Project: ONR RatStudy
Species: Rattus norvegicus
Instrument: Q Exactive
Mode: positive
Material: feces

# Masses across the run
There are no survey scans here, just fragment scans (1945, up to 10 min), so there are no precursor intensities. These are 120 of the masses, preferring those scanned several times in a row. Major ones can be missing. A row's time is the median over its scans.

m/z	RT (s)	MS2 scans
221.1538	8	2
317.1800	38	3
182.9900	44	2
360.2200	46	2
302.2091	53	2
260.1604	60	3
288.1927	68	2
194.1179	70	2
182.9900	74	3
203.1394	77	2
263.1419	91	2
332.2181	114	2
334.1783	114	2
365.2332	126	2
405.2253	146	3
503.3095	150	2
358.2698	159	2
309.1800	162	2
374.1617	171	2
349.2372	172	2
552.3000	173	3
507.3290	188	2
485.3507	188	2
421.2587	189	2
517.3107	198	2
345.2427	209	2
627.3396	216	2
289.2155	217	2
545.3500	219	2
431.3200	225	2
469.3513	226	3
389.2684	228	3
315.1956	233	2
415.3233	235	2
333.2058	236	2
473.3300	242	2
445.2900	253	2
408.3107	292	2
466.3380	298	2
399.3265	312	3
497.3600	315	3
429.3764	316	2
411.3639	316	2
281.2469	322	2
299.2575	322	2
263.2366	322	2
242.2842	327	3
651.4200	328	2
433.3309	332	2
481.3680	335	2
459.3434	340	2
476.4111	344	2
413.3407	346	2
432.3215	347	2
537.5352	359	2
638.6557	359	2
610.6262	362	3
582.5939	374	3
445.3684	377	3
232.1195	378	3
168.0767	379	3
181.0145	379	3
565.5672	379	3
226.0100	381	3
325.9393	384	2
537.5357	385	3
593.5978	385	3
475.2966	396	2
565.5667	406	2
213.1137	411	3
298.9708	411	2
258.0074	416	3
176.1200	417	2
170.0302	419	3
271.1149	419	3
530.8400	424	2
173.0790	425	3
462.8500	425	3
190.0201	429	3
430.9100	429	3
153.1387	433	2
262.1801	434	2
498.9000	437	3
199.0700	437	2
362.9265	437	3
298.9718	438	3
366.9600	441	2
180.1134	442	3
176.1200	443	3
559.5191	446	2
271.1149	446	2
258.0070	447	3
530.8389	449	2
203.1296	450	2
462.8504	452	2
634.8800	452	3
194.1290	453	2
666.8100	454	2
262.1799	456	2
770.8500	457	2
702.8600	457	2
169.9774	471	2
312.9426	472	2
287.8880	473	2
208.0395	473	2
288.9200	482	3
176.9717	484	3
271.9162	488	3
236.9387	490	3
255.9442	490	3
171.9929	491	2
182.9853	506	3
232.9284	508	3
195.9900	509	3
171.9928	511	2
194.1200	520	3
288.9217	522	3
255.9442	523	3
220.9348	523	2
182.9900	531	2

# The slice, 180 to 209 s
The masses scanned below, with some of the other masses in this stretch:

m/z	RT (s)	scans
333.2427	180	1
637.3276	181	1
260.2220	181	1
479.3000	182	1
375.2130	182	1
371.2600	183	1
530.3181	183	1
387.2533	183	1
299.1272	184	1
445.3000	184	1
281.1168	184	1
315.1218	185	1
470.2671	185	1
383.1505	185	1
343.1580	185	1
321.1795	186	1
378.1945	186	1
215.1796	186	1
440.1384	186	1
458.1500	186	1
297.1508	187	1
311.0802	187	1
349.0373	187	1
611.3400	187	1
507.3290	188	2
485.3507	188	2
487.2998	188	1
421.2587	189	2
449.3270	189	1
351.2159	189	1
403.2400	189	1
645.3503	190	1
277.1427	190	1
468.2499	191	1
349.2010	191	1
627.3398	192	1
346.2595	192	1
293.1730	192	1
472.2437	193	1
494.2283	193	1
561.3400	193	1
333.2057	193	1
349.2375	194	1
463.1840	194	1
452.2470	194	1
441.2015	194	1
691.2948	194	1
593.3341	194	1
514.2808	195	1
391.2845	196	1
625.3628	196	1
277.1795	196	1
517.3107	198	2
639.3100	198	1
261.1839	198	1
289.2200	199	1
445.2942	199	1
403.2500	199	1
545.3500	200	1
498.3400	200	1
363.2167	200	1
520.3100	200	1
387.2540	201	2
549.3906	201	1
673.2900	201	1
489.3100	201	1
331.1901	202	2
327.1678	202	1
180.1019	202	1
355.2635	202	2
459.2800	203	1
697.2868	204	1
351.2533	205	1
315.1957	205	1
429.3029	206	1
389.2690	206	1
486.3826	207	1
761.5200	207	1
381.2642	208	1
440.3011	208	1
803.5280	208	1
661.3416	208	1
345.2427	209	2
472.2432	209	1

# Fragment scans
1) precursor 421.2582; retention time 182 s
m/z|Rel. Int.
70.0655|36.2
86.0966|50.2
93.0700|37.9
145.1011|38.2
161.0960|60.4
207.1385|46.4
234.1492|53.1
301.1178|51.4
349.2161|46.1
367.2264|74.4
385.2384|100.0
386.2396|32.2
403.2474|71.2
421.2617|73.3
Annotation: Losses from the precursor: H2O to 403.2474, 2 H2O to 385.2384, 3 H2O to 367.2264. Low-mass fragments fit 145.1011 C11H13+, 93.0700 C7H9+, 86.0966 C5H12N+, 70.0655 C4H8N+. Possible markers: 86.0966 (leucine or isoleucine immonium), 70.0655 (proline immonium). Formula candidates: C25H33N4O2+, score 0.15.

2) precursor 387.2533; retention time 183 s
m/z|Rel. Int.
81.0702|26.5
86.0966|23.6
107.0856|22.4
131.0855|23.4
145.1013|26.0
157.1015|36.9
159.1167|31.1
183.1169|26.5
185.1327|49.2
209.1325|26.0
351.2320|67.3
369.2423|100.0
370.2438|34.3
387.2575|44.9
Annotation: Losses from the precursor: H2O to 369.2423, 2 H2O to 351.2320. Low-mass fragments fit 159.1167 C12H15+, 157.1015 C12H13+, 145.1013 C11H13+, 131.0855 C10H11+, 107.0856 C8H11+, 86.0966 C5H12N+, 81.0702 C6H9+. Possible markers: 86.0966 (leucine or isoleucine immonium).

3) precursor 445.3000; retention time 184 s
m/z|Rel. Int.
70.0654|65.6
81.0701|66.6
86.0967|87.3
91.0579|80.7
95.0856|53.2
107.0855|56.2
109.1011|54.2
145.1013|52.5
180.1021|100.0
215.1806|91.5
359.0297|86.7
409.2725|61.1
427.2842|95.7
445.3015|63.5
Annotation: Low-mass fragments fit 145.1013 C11H13+, 109.1011 C8H13+, 107.0855 C8H11+, 95.0856 C7H11+, 86.0967 C5H12N+, 81.0701 C6H9+, 70.0654 C4H8N+. Possible markers: 86.0967 (leucine or isoleucine immonium), 70.0654 (proline immonium).

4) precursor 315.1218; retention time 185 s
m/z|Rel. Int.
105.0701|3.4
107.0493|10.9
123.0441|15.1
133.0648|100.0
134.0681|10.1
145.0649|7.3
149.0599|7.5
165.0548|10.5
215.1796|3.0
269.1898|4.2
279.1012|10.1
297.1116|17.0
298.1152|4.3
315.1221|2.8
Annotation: Ion C18H19O5+, likely [M+H]+ of C18H18O5; structure open. Estimated probability 0.97. Class: Furanoid lignans.
Peaks:
  315.1221: C18H19O5+ precursor
  297.1116: C18H17O4+ (H2O lost)
  279.1012: C18H15O3+ (2 H2O lost)
  165.0548: C9H9O3+
  149.0599: C9H9O2+
  145.0649: C10H9O+
  133.0648: C9H9O+
  123.0441: C7H7O2+
  107.0493: C7H7O+
Candidates for C18H18O5 [M+H]+, with the chance of each:
  5-Hydroxyenterolactone, O=C1OCC(Cc2cccc(O)c2)C1Cc1cc(O)cc(O)c1: 0.26
  4'-Hydroxyenterolactone, O=C1OCC(Cc2ccc(O)c(O)c2)C1Cc1cccc(O)c1: 0.10
  4-Hydroxyenterolactone, O=C1OCC(Cc2cccc(O)c2)C1Cc1ccc(O)c(O)c1: 0.08
  6'-Hydroxyenterolactone, O=C1OCC(Cc2cc(O)ccc2O)C1Cc1cccc(O)c1: 0.04
  6-Hydroxyenterolactone, O=C1OCC(Cc2cccc(O)c2)C1Cc1cc(O)ccc1O: 0.04
  other: 0.48

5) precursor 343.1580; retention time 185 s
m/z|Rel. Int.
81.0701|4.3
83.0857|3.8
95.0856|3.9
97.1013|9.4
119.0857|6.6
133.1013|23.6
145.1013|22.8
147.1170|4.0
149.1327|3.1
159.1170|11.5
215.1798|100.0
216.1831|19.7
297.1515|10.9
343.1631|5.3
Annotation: Losses from the precursor: CH2O2 to 297.1515. Low-mass fragments fit 159.1170 C12H15+, 145.1013 C11H13+, 133.1013 C10H13+, 119.0857 C9H11+, 97.1013 C7H13+.

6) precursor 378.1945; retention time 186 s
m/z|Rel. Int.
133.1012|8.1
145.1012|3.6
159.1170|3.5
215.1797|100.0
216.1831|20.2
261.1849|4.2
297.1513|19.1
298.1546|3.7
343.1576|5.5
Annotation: Low-mass fragments fit 133.1012 C10H13+. Formula candidates: C20H29ClN3O2+, score 0.13.

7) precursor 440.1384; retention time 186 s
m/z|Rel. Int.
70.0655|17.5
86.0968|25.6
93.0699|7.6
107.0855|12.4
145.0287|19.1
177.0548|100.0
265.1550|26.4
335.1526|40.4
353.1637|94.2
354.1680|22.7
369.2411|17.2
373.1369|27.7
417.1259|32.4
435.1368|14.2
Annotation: Low-mass fragments fit 107.0855 C8H11+, 93.0699 C7H9+, 86.0968 C5H12N+, 70.0655 C4H8N+. Possible markers: 86.0968 (leucine or isoleucine immonium), 70.0655 (proline immonium).

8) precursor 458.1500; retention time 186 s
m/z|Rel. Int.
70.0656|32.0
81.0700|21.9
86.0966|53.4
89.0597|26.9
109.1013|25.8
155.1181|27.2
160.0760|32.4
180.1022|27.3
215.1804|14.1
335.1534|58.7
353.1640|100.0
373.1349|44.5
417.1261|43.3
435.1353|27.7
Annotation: Low-mass fragments fit 109.1013 C8H13+, 89.0597 C4H9O2+, 86.0966 C5H12N+, 81.0700 C6H9+, 70.0656 C4H8N+. Possible markers: 89.0597 (polyethylene glycol unit), 86.0966 (leucine or isoleucine immonium), 70.0656 (proline immonium).

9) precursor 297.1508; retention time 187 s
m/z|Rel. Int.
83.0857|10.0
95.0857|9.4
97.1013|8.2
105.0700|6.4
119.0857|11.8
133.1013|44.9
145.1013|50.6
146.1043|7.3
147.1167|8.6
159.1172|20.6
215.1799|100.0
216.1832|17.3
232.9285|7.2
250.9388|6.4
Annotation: Low-mass fragments fit 159.1172 C12H15+, 147.1167 C11H15+, 145.1013 C11H13+, 133.1013 C10H13+, 119.0857 C9H11+, 105.0700 C8H9+, 97.1013 C7H13+, 95.0857 C7H11+, 83.0857 C6H11+.

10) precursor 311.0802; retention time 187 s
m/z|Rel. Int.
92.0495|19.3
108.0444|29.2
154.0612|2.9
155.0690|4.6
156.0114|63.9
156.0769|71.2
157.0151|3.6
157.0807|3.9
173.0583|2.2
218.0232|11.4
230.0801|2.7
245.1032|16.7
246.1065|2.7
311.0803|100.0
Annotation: Sulfadimethoxine, C12H14N4O4S, [M+H]+, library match (level 2). SMILES COc1cc(NS(=O)(=O)c2ccc(N)cc2)nc(OC)n1 Alternative with the same formula: Sulfadoxine (COc1ncnc(NS(=O)(=O)c2ccc(N)cc2)c1OC). (Benzenoids / Benzene and substituted derivatives).
Peaks:
  311.0803: C12H15N4O4S+ precursor
  245.1032: C12H13N4O2+ (H2O2S lost)
  218.0232: C6H8N3O4S+ (C6H7N lost)
  156.0769: C6H10N3O2+
  156.0114: C6H6NO2S+
  154.0612: C6H8N3O2+
  108.0444: C6H6NO+
  92.0495: C6H6N+

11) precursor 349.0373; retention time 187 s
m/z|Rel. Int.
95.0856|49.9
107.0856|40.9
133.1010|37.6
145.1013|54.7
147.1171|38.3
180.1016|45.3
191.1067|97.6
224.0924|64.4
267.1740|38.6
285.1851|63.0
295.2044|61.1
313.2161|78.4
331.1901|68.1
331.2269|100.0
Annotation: Appears at about the same time as scan 10, and together they fit one molecule, C12H14N4O4S, as [M+H]+ there and [M+K]+ here. The ion is then C12H14KN4O4S+.

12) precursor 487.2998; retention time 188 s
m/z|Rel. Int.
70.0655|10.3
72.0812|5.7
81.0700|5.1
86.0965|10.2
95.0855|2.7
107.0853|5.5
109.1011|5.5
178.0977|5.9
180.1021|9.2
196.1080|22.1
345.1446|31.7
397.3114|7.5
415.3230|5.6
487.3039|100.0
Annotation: Best ion formula, uncertain: C25H39N6O4+. This scan alone may not settle the call. Estimated probability 0.81.
Peaks:
  487.3039: C25H39N6O4+ precursor
  345.1446: C16H19N5O4+•
  196.1080: C9H14N3O2+
  180.1021: C10H14NO2+
  178.0977: C9H12N3O+
  109.1011: C8H13+
  107.0853: C8H11+
  95.0855: C7H11+
  86.0965: C5H12N+
  81.0700: C6H9+
  72.0812: C4H10N+
  70.0655: C4H8N+

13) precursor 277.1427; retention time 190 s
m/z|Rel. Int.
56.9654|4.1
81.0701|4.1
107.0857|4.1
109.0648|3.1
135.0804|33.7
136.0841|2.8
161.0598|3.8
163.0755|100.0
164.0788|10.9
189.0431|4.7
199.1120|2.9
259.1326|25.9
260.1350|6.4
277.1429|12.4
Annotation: The ion is C16H21O4+. Estimated probability 0.99.
Peaks:
  277.1429: C16H21O4+ precursor
  259.1326: C16H19O3+ (H2O lost)
  163.0755: C10H11O2+
  135.0804: C9H11O+
  107.0857: C8H11+
  81.0701: C6H9+

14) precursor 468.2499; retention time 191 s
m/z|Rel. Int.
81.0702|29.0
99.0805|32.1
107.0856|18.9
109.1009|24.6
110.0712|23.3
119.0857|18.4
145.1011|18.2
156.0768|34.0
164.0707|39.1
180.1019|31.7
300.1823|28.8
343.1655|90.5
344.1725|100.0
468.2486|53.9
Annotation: Low-mass fragments fit 145.1011 C11H13+, 119.0857 C9H11+, 109.1009 C8H13+, 107.0856 C8H11+, 81.0702 C6H9+. Formula candidates: C26H34N3O5+, score 0.29.

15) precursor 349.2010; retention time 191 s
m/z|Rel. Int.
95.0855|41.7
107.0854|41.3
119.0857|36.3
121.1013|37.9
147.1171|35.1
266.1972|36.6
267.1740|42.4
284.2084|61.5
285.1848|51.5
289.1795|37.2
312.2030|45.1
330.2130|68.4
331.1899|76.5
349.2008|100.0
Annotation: Ion C20H29O5+, likely [M+H]+ of C20H28O5; structure open. Estimated probability 0.77.
Peaks:
  349.2008: C20H29O5+ precursor
  331.1899: C20H27O4+ (H2O lost)
  289.1795: C18H25O3+ (C2H4O2 lost)
  285.1848: C19H25O2+ (CH2O2 + H2O lost)
  267.1740: C19H23O+
  147.1171: C11H15+
  121.1013: C9H13+
  119.0857: C9H11+
  107.0854: C8H11+
  95.0855: C7H11+

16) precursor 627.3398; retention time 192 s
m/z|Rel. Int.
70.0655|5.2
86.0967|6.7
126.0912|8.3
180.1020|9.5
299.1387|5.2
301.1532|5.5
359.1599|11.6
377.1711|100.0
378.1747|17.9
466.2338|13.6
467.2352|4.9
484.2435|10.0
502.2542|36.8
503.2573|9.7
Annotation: Best ion formula, uncertain: C33H47N4O8+. Estimated probability 0.63.
Peaks:
  502.2542: C26H36N3O7+
  484.2435: C26H34N3O6+
  466.2338: C26H32N3O5+
  377.1711: C19H25N2O6+
  359.1599: C19H23N2O5+
  301.1532: C17H21N2O3+
  299.1387: C17H19N2O3+
  180.1020: C10H14NO2+
  126.0912: C7H12NO+
  86.0967: C5H12N+
  70.0655: C4H8N+

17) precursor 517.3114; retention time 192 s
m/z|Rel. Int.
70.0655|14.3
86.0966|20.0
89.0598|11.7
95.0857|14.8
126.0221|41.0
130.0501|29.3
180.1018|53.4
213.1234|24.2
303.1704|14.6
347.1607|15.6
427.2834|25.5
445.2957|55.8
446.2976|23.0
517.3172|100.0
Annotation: Low-mass fragments fit 130.0501 C5H8NO3+, 95.0857 C7H11+, 89.0598 C4H9O2+, 86.0966 C5H12N+, 70.0655 C4H8N+. Possible markers: 89.0598 (polyethylene glycol unit), 86.0966 (leucine or isoleucine immonium), 70.0655 (proline immonium).

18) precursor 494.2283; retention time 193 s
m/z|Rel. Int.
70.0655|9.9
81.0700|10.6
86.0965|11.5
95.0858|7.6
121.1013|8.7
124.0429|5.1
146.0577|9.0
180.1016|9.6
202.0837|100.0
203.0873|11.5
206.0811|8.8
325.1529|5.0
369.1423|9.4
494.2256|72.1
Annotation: Low-mass fragments fit 121.1013 C9H13+, 95.0858 C7H11+, 86.0965 C5H12N+, 81.0700 C6H9+, 70.0655 C4H8N+.

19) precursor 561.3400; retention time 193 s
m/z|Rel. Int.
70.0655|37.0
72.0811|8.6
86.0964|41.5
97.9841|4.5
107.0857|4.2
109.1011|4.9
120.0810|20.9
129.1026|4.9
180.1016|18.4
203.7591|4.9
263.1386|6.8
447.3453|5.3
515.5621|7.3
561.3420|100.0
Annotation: Low-mass fragments fit 120.0810 C8H10N+, 109.1011 C8H13+, 107.0857 C8H11+, 86.0964 C5H12N+, 72.0811 C4H10N+, 70.0655 C4H8N+. Possible markers: 120.0810 (phenylalanine immonium), 86.0964 (leucine or isoleucine immonium), 70.0655 (proline immonium).

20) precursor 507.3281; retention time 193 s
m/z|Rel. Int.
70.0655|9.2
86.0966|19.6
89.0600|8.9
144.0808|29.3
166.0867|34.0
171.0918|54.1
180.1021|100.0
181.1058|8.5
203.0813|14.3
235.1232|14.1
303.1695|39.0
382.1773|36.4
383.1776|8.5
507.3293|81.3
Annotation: Low-mass fragments fit 144.0808 C10H10N+, 89.0600 C4H9O2+, 86.0966 C5H12N+, 70.0655 C4H8N+. Possible markers: 86.0966 (leucine or isoleucine immonium). Formula candidates: C24H47N2O9+, score 0.15.

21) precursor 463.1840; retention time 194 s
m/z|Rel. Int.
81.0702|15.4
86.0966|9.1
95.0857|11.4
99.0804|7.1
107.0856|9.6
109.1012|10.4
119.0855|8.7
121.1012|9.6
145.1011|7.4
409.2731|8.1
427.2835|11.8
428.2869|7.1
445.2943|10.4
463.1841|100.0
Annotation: [M+Na]+ of C24H28N2O6, probably Diferuloyl putrescine, COc1cc(C=CC(=O)NCCCCNC(=O)C=Cc2ccc(O)c(OC)c2)ccc1O. Estimated probability 0.79. Class: Cinnamic acids and derivatives. This ion alone may not settle the call.
Peaks:
  463.1841: C24H28N2NaO6+ precursor
  145.1011: C11H13+
  121.1012: C9H13+
  119.0855: C9H11+
  109.1012: C8H13+
  107.0856: C8H11+
  99.0804: C6H11O+
  95.0857: C7H11+
  86.0966: C5H12N+
  81.0702: C6H9+

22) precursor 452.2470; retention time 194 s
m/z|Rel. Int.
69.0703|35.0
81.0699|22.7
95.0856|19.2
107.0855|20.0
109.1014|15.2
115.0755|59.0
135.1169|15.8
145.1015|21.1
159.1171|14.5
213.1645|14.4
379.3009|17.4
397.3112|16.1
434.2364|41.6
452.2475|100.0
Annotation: Losses from the precursor: H2O to 434.2364. Formula candidates: C20H38NO10+, score 0.59; C24H38NO5S+, score 0.32. Assuming C20H38NO10+: peaks explained: 434.2364 C20H36NO9+, 213.1645 C16H21+, 159.1171 C12H15+, 145.1015 C11H13+, 135.1169 C10H15+, 115.0755 C6H11O2+, 109.1014 C8H13+, 107.0855 C8H11+, 95.0856 C7H11+, 81.0699 C6H9+, 69.0703 C5H9+.

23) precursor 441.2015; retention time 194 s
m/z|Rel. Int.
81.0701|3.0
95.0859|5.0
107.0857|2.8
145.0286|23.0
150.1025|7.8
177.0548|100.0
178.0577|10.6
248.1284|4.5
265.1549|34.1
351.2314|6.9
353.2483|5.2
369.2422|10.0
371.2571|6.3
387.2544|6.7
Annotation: Appears at about the same time as scan 21, and the two masses fit one molecule, C24H28N2O6, as [M+Na]+ there and [M+H]+ here. Diferuloyl putrescine, COc1cc(C=CC(=O)NCCCCNC(=O)C=Cc2ccc(O)c(OC)c2)ccc1O; C24H28N2O6, [M+H]+. No standard was run. Estimated probability 0.91. Class: Cinnamic acids and derivatives.
Peaks:
  265.1549: C14H21N2O3+ from *NCCCCNC(=O)C=Cc1ccc(O)c(OC)c1
  248.1284: C14H18NO3+ from *CCCCNC(=O)C=Cc1ccc(O)c(OC)c1
  177.0548: C10H9O3+ feruloyl acylium
  145.0286: C9H5O2+
  95.0859: C7H11+
Candidates for C24H28N2O6 [M+H]+, with the chance of each:
  Diferuloyl putrescine, COc1cc(C=CC(=O)NCCCCNC(=O)C=Cc2ccc(O)c(OC)c2)ccc1O: 0.91
  other: 0.09

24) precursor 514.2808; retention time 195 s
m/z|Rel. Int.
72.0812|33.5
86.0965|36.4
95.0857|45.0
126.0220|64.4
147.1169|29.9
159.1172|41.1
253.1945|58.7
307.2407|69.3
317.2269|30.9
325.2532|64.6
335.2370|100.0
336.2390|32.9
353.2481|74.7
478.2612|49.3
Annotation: Ion C26H44NO7S+, likely [M+H]+ of C26H43NO7S; structure open. Estimated probability 0.95. Class: Steroids and steroid derivatives.
Peaks:
  478.2612: C26H40NO5S+ (2 H2O lost)
  353.2481: C24H33O2+
  335.2370: C24H31O+
  325.2532: C23H33O+
  317.2269: C24H29+
  307.2407: C23H31+
  253.1945: C19H25+
  159.1172: C12H15+
  147.1169: C11H15+
  126.0220: C2H8NO3S+
  95.0857: C7H11+
  86.0965: C5H12N+
  72.0812: C4H10N+
Candidates for C26H43NO7S [M+H]+, with the chance of each:
  CC(=CCC(=O)NCCS(=O)(=O)O)C1CCC2C3C(O)C(O)C4CC(O)CCC4(C)C3CCC12C (in silico): 0.20
  CC(C=CC(=O)NCCS(=O)(=O)O)C1CCC2C3C(O)CC4CC(O)CCC4(C)C3CC(O)C12C (in silico): 0.03
  other: 0.77

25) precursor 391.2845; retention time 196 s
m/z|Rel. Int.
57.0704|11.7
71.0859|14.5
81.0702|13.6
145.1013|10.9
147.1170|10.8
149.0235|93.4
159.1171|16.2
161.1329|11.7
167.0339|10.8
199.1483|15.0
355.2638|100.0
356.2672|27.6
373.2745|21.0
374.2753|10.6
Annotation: The ion is C24H39O4+. Estimated probability 1.00. Class: Steroids and steroid derivatives.
Peaks:
  373.2745: C24H37O3+ (H2O lost)
  355.2638: C24H35O2+ (2 H2O lost)
  199.1483: C15H19+
  167.0339: C8H7O4+
  161.1329: C12H17+
  159.1171: C12H15+
  149.0235: C8H5O3+
  147.1170: C11H15+
  145.1013: C11H13+
  81.0702: C6H9+
  71.0859: C5H11+
  57.0704: C4H9+

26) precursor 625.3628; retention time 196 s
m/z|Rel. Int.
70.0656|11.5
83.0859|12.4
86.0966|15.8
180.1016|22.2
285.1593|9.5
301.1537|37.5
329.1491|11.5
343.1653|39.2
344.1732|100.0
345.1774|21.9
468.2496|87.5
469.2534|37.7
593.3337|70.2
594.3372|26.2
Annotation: Ion C34H49N4O7+, likely [M+H]+ of C34H48N4O7; structure open. Estimated probability 0.97. Class: Tetrapyrroles and derivatives.
Peaks:
  593.3337: C33H45N4O6+ (CH4O lost)
  468.2496: C26H34N3O5+
  344.1732: C19H24N2O4+•
  343.1653: C19H23N2O4+
  329.1491: C18H21N2O4+
  301.1537: C17H21N2O3+
  285.1593: C17H21N2O2+
  180.1016: C10H14NO2+
  86.0966: C5H12N+
  83.0859: C6H11+
  70.0656: C4H8N+

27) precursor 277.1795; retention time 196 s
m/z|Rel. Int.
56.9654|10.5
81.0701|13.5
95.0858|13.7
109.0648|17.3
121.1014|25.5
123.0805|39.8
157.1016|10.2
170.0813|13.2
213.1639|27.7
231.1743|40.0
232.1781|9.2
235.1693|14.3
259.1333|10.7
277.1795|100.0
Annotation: [M+H]+ of C17H24O3; best candidate, uncertain: 13-Keto-8(14)-Podocarpen-18-oic acid, CC1(C(=O)O)CCCC2(C)C3CCC(=O)C=C3CCC12. Estimated probability 0.58.
Peaks:
  277.1795: C17H25O3+ precursor
  235.1693: C15H23O2+ (C2H2O lost)
  231.1743: C16H23O+ (CH2O2 lost)
  213.1639: C16H21+ (CH2O2 + H2O lost)
  157.1016: C12H13+
  123.0805: C8H11O+
  121.1014: C9H13+
  109.0648: C7H9O+
  95.0858: C7H11+
  81.0701: C6H9+
Candidates for C17H24O3 [M+H]+, with the chance of each:
  13-Keto-8(14)-Podocarpen-18-oic acid, CC1(C(=O)O)CCCC2(C)C3CCC(=O)C=C3CCC12: 0.58
  CC1(C(=O)O)CCC2C(CCC3=CC(=O)CCC32C)C1: 0.04
  CC(C)=C1CC(C)(C(=O)O)C23CCCC12CC(=O)CC3: 0.03
  other: 0.35

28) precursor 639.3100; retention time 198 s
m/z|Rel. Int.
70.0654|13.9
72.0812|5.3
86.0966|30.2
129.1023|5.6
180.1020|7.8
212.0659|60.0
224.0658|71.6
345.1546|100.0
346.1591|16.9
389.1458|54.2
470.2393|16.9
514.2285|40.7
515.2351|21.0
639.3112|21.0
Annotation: Low-mass fragments fit 86.0966 C5H12N+, 72.0812 C4H10N+, 70.0654 C4H8N+. Possible markers: 86.0966 (leucine or isoleucine immonium).

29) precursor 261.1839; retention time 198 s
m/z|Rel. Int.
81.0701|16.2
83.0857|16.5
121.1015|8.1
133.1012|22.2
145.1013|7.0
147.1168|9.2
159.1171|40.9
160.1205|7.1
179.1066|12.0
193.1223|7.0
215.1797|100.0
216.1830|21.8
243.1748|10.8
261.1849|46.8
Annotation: The ion is C17H25O2+. Estimated probability 1.00.
Peaks:
  261.1849: C17H25O2+ precursor
  243.1748: C17H23O+ (H2O lost)
  215.1797: C16H23+ (CH2O2 lost)
  193.1223: C12H17O2+ (C5H8 lost)
  179.1066: C11H15O2+ (C6H10 lost)
  159.1171: C12H15+
  147.1168: C11H15+
  145.1013: C11H13+
  133.1012: C10H13+
  121.1015: C9H13+
  83.0857: C6H11+
  81.0701: C6H9+

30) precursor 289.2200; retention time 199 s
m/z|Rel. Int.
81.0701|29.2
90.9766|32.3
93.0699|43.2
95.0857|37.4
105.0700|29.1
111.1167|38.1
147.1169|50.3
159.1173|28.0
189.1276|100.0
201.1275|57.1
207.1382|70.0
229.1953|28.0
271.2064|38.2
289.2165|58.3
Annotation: Low-mass fragments fit 111.1167 C8H15+, 81.0701 C6H9+.

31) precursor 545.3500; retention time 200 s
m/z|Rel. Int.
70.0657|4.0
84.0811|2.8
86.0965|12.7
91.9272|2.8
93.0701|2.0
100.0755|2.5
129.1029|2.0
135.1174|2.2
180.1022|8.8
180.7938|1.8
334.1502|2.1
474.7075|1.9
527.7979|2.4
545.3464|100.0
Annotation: Formula candidates: C31H50N2O4P+, score 0.54. Top candidate: [M+H]+ of C31H49N2O4P. Assuming C31H50N2O4P+: assigned ions: 135.1174 C10H15+, 129.1029 C6H13N2O+, 100.0755 C5H10NO+, 93.0701 C7H9+, 86.0965 C5H12N+, 84.0811 C5H10N+, 70.0657 C4H8N+.

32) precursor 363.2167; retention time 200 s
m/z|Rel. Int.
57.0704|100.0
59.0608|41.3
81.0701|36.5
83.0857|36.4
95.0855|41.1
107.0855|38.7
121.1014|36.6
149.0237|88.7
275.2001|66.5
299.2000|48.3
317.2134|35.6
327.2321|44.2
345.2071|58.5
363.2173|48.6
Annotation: Ion C21H31O5+, likely [M+H]+ of C21H30O5; structure open. Estimated probability 0.94.
Peaks:
  363.2173: C21H31O5+ precursor
  345.2071: C21H29O4+ (H2O lost)
  317.2134: C20H29O3+ (CH2O2 lost)
  299.2000: C20H27O2+ (CH2O2 + H2O lost)
  275.2001: C18H27O2+ (C3H4O3 lost)
  149.0237: C8H5O3+
  121.1014: C9H13+
  107.0855: C8H11+
  95.0855: C7H11+
  83.0857: C6H11+
  81.0701: C6H9+
  57.0704: C4H9+

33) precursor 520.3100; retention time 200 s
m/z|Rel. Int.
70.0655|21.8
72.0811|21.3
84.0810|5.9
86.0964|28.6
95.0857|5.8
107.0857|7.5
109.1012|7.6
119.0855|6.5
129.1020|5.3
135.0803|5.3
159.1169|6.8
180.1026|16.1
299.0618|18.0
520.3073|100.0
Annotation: Low-mass fragments fit 159.1169 C12H15+, 119.0855 C9H11+, 109.1012 C8H13+, 107.0857 C8H11+, 95.0857 C7H11+, 86.0964 C5H12N+, 84.0810 C5H10N+, 72.0811 C4H10N+, 70.0655 C4H8N+. Possible markers: 86.0964 (leucine or isoleucine immonium), 84.0810 (lysine or pipecolate immonium), 70.0655 (proline immonium).

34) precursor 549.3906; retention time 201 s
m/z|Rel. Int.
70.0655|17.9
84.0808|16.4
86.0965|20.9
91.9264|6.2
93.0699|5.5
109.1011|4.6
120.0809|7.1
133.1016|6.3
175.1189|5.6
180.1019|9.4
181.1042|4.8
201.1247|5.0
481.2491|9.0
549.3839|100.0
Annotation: Low-mass fragments fit 133.1016 C10H13+, 120.0809 C8H10N+, 109.1011 C8H13+, 93.0699 C7H9+, 86.0965 C5H12N+, 84.0808 C5H10N+, 70.0655 C4H8N+. Possible markers: 120.0809 (phenylalanine immonium), 86.0965 (leucine or isoleucine immonium), 84.0808 (lysine or pipecolate immonium). Formula candidates: C31H53N2O6+, score 0.33.

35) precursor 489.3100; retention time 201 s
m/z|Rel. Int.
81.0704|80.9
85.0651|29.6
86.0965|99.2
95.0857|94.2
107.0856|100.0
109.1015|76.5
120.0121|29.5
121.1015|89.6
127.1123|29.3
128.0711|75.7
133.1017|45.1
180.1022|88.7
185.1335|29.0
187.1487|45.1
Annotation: Low-mass fragments fit 133.1017 C10H13+, 127.1123 C8H15O+, 121.1015 C9H13+, 109.1015 C8H13+, 107.0856 C8H11+, 95.0857 C7H11+, 86.0965 C5H12N+, 81.0704 C6H9+. Possible markers: 86.0965 (leucine or isoleucine immonium). Formula candidates: C31H41N2O3+, score 0.17.

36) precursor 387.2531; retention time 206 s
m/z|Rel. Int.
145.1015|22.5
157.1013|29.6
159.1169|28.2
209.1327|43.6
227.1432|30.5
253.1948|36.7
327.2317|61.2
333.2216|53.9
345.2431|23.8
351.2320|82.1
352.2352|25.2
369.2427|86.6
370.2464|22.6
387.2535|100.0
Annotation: The ion is C24H35O4+. Estimated probability 0.99. Class: Steroids and steroid derivatives.
Peaks:
  387.2535: C24H35O4+ precursor
  369.2427: C24H33O3+ (H2O lost)
  351.2320: C24H31O2+ (2 H2O lost)
  345.2431: C22H33O3+ (C2H2O lost)
  333.2216: C24H29O+ (3 H2O lost)
  327.2317: C22H31O2+ (C2H4O2 lost)
  253.1948: C19H25+
  227.1432: C16H19O+
  209.1327: C16H17+
  159.1169: C12H15+
  157.1013: C12H13+
  145.1015: C11H13+

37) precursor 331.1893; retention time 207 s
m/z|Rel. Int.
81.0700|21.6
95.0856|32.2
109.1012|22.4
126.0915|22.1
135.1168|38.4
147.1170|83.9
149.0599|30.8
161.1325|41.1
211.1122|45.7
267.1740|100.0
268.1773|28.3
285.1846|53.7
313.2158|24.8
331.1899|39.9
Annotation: Ion C20H27O4+, likely [M+H]+ of C20H26O4; structure open. Estimated probability 0.81.
Peaks:
  331.1899: C20H27O4+ precursor
  285.1846: C19H25O2+ (CH2O2 lost)
  267.1740: C19H23O+ (CH2O2 + H2O lost)
  211.1122: C15H15O+
  161.1325: C12H17+
  149.0599: C9H9O2+
  147.1170: C11H15+
  135.1168: C10H15+
  109.1012: C8H13+
  95.0856: C7H11+
  81.0700: C6H9+
Candidates for C20H26O4 [M+H]+, with the chance of each:
  15-Hydroxy-7-oxodehydroabietic acid, CC(C)(O)c1ccc2c(c1)C(=O)CC1C(C)(C(=O)O)CCCC21C: 0.34
  C=C1C(=O)C23CCC4C(C)(C(=O)O)CCCC4(C)C2=CCC1(O)C3: 0.09
  C=C(CO)c1ccc2c(c1)C(O)CC1C(C)(C(=O)O)CCCC21C: 0.07
  C=C1C(=O)C23CC1CC=C2C1(C)CCCC(C)(C(=O)O)C1C(O)C3: 0.04
  other: 0.46

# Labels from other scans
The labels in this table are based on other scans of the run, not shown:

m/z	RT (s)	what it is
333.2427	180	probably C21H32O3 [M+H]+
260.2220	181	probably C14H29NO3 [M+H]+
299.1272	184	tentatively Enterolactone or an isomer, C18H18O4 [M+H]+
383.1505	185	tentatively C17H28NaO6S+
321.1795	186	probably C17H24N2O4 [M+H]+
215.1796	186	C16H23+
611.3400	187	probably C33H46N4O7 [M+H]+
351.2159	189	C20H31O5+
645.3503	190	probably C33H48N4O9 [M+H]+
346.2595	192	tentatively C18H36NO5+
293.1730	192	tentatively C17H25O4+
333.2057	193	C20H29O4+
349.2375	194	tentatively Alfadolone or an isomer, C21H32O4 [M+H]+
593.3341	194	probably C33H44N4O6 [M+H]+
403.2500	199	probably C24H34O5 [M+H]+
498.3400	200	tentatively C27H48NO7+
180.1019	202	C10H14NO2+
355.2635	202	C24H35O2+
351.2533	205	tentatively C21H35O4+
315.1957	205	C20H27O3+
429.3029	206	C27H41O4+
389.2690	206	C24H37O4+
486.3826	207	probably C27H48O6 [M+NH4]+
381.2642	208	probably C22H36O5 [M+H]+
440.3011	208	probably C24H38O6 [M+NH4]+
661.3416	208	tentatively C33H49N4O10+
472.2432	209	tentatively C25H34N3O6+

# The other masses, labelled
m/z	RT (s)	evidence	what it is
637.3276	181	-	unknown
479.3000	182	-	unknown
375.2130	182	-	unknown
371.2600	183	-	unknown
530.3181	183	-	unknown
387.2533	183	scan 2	unknown
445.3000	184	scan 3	unknown
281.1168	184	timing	probably [M+H-H2O]+ of the molecule that gives 299.1272 (tentatively Enterolactone or an isomer)
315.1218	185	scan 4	probably C18H18O5 [M+H]+
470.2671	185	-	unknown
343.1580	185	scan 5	unknown
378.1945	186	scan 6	unknown
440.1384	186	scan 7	unknown
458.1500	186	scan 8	unknown
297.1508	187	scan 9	unknown
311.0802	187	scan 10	putatively Sulfadimethoxine or an isomer, C12H14N4O4S [M+H]+, often an added standard
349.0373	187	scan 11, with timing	probably [M+K]+ of the molecule that gives 311.0802 (putatively Sulfadimethoxine or an isomer), often an added standard
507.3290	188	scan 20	unknown
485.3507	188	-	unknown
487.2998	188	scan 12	tentatively C25H39N6O4+
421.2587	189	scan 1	unknown
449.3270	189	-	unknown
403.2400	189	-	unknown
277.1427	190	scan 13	C16H21O4+
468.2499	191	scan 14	unknown
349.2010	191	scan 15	probably C20H28O5 [M+H]+
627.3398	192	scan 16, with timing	probably [M+H-H2O]+ of the molecule that gives 645.3503 (C33H48N4O9)
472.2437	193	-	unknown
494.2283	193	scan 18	unknown
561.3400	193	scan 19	unknown
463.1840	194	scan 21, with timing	probably [M+Na]+ of the molecule that gives 441.2015 (Diferuloyl putrescine)
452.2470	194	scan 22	unknown
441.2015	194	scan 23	Diferuloyl putrescine, C24H28N2O6 [M+H]+
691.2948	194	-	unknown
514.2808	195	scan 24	probably C26H43NO7S [M+H]+
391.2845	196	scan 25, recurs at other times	C24H39O4+ (perhaps background, or a peak's tail)
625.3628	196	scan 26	probably C34H48N4O7 [M+H]+
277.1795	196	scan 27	tentatively 13-Keto-8(14)-Podocarpen-18-oic acid, C17H24O3 [M+H]+
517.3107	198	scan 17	unknown
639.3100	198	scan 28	unknown
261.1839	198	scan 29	C17H25O2+
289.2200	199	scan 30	unknown
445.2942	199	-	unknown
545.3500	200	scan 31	unknown
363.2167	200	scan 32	probably C21H30O5 [M+H]+
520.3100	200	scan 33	unknown
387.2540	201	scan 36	C24H35O4+
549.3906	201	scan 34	unknown
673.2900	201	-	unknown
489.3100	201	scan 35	unknown
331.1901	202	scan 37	probably C20H26O4 [M+H]+
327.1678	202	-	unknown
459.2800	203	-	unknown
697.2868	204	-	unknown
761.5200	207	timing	probably [2M+H]+ of the molecule that gives 381.2642 (C22H36O5)
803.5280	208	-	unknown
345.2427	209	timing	probably [M+H-2H2O]+ of the molecule that gives 381.2642 (C22H36O5)

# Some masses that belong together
- At 184 s, 2 masses probably come from one molecule, tentatively Enterolactone or an isomer (C18H18O4): 299.1272 [M+H]+ and 281.1168 [M+H-H2O]+.
- At 187 s, 2 masses probably come from one molecule, putatively Sulfadimethoxine or an isomer (C12H14N4O4S), often an added standard: 311.0802 [M+H]+ and 349.0373 [M+K]+.
- At 190 s, 2 masses probably come from one molecule, C33H48N4O9: 645.3503 [M+H]+ and 627.3398 [M+H-H2O]+.
- At 194 s, 2 masses probably come from one molecule, Diferuloyl putrescine (C24H28N2O6): 441.2015 [M+H]+ and 463.1840 [M+Na]+.
- At 208 s, 3 masses probably come from one molecule, C22H36O5: 381.2642 [M+H]+, 345.2427 [M+H-2H2O]+ and 761.5200 [2M+H]+.